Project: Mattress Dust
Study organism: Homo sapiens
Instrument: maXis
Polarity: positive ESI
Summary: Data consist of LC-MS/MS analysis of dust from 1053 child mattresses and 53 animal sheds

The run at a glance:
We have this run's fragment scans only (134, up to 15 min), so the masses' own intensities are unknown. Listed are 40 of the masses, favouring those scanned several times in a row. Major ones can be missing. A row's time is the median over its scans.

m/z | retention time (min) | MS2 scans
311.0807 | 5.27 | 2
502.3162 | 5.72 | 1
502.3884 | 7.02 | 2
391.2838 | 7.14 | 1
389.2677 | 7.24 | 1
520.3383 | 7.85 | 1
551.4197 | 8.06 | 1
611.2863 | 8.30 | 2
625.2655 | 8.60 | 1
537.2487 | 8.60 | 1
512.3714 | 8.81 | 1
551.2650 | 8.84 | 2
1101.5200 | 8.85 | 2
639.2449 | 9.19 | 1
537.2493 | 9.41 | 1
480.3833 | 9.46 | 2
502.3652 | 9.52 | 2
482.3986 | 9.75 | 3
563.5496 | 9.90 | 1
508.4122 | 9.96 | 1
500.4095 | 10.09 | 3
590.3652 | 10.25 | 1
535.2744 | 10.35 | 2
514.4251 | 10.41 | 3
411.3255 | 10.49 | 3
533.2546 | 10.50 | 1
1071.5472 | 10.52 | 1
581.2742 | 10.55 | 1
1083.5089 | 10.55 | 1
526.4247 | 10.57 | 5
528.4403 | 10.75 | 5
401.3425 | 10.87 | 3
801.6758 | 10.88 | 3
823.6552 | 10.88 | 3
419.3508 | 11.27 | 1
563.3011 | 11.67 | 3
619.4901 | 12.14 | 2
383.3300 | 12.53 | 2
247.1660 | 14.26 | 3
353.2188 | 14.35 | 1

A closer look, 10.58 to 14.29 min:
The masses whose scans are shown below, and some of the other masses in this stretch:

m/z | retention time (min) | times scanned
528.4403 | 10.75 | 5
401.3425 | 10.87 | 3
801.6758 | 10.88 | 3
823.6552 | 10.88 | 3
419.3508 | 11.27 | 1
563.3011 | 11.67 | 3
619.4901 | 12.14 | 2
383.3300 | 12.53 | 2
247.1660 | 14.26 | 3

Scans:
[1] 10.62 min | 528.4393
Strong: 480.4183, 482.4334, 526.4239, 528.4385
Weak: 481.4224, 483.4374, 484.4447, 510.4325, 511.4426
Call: Ion formula probably C34H58NO3+.
Peak formulas, by exact mass:
  528.4385: C34H58NO3+ precursor
  510.4325: C34H56NO2+
  484.4447: C33H58NO+
  482.4334: C33H56NO+
  480.4183: C33H54NO+

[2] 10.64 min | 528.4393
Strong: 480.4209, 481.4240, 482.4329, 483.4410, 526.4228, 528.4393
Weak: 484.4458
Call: Ion formula probably C34H58NO3+.
Peak formulas, by exact mass:
  528.4393: C34H58NO3+ precursor
  482.4329: C33H56NO+
  480.4209: C33H54NO+

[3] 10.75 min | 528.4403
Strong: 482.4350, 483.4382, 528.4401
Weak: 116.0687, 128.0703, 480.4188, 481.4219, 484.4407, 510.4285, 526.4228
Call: Ion formula probably C34H58NO3+.
Peak formulas, by exact mass:
  528.4401: C34H58NO3+ precursor
  482.4350: C33H56NO+
  480.4188: C33H54NO+

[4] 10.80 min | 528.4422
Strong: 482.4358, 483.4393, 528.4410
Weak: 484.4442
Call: Ion formula probably C34H58NO3+.
Peak formulas, by exact mass:
  528.4410: C34H58NO3+ precursor
  482.4358: C33H56NO+

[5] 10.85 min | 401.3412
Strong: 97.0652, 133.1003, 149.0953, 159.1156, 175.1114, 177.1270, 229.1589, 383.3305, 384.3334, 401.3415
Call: The ion is C27H45O2+. Class: Steroids and steroid derivatives.
Peak formulas, by exact mass:
  401.3415: C27H45O2+ precursor
  383.3305: C27H43O+
  229.1589: C16H21O+
  177.1270: C12H17O+
  175.1114: C12H15O+
  159.1156: C12H15+
  149.0953: C10H13O+
  133.1003: C10H13+
  97.0652: C6H9O+

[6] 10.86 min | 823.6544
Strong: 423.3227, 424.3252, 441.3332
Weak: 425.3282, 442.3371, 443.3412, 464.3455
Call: The ion is C54H88NaO4+.

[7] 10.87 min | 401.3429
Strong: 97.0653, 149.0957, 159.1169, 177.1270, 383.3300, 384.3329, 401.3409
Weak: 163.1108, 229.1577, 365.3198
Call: The ion is C27H45O2+. Class: Steroids and steroid derivatives.
Peak formulas, by exact mass:
  401.3409: C27H45O2+ precursor
  383.3300: C27H43O+
  365.3198: C27H41+
  229.1577: C16H21O+
  177.1270: C12H17O+
  163.1108: C11H15O+
  159.1169: C12H15+
  149.0957: C10H13O+
  97.0653: C6H9O+

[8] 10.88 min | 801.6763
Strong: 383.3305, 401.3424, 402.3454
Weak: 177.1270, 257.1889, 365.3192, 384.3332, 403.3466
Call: The ion is C54H89O4+. Class: Steroids and steroid derivatives.
Peak formulas, by exact mass:
  401.3424: C27H45O2+
  383.3305: C27H43O+

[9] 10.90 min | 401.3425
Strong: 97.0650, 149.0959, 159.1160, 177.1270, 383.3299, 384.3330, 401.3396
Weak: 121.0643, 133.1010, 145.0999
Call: The ion is C27H45O2+. Class: Steroids and steroid derivatives.
Peak formulas, by exact mass:
  401.3396: C27H45O2+ precursor
  383.3299: C27H43O+
  177.1270: C12H17O+
  159.1160: C12H15+
  149.0959: C10H13O+
  145.0999: C11H13+
  133.1010: C10H13+
  121.0643: C8H9O+
  97.0650: C6H9O+

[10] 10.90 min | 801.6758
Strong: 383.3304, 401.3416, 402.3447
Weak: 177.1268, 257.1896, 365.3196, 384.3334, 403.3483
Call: The ion is C54H89O4+. Class: Steroids and steroid derivatives.
Peak formulas, by exact mass:
  401.3416: C27H45O2+
  383.3304: C27H43O+
  177.1268: C12H17O+

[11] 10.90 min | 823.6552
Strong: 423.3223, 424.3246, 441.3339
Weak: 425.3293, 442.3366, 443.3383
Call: The ion is C54H88NaO4+. Class: Steroids and steroid derivatives.

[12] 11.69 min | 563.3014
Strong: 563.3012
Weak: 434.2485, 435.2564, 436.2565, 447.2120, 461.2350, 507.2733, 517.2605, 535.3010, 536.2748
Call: Mass differences fit CO to 535.3010, C2H6O to 517.2605.

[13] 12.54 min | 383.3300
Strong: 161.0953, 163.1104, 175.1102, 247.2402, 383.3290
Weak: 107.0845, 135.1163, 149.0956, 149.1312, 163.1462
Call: [M+H]+ of C27H42O; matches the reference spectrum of CC(C)CCCC(C)C1CCC2C3=CC=C4CC(=O)CCC4(C)C3CCC21C.
Peak formulas, by exact mass:
  383.3290: C27H43O+ precursor
  247.2402: C18H31+
  175.1102: C12H15O+
  163.1462: C12H19+
  163.1104: C11H15O+
  161.0953: C11H13O+
  149.1312: C11H17+
  149.0956: C10H13O+
  135.1163: C10H15+
  107.0845: C8H11+

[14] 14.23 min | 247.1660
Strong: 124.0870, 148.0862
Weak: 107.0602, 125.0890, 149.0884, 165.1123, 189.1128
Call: Ion formula probably C12H19N6+.
Peak formulas, by exact mass:
  189.1128: C10H13N4+
  165.1123: C8H13N4+
  148.0862: C8H10N3+
  124.0870: C6H10N3+
  107.0602: C6H7N2+

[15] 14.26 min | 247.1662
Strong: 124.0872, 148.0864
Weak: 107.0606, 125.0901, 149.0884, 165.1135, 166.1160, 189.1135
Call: Ion formula probably C12H19N6+.
Peak formulas, by exact mass:
  165.1135: C8H13N4+
  148.0864: C8H10N3+
  124.0872: C6H10N3+
  107.0606: C6H7N2+

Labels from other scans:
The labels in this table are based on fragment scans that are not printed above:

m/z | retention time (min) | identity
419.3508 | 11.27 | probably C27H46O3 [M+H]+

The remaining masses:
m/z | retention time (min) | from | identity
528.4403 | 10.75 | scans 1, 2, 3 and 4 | tentatively C34H58NO3+
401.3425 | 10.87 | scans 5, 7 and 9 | C27H45O2+
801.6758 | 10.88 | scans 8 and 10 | C54H89O4+
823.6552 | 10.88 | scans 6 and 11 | C54H88NaO4+
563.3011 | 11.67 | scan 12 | no label
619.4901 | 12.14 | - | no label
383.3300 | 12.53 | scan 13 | putatively CC(C)CCCC(C)C1CCC2C3=CC=C4CC(=O)CCC4(C)C3CCC21C, C27H42O [M+H]+
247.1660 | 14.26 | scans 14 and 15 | tentatively C12H19N6+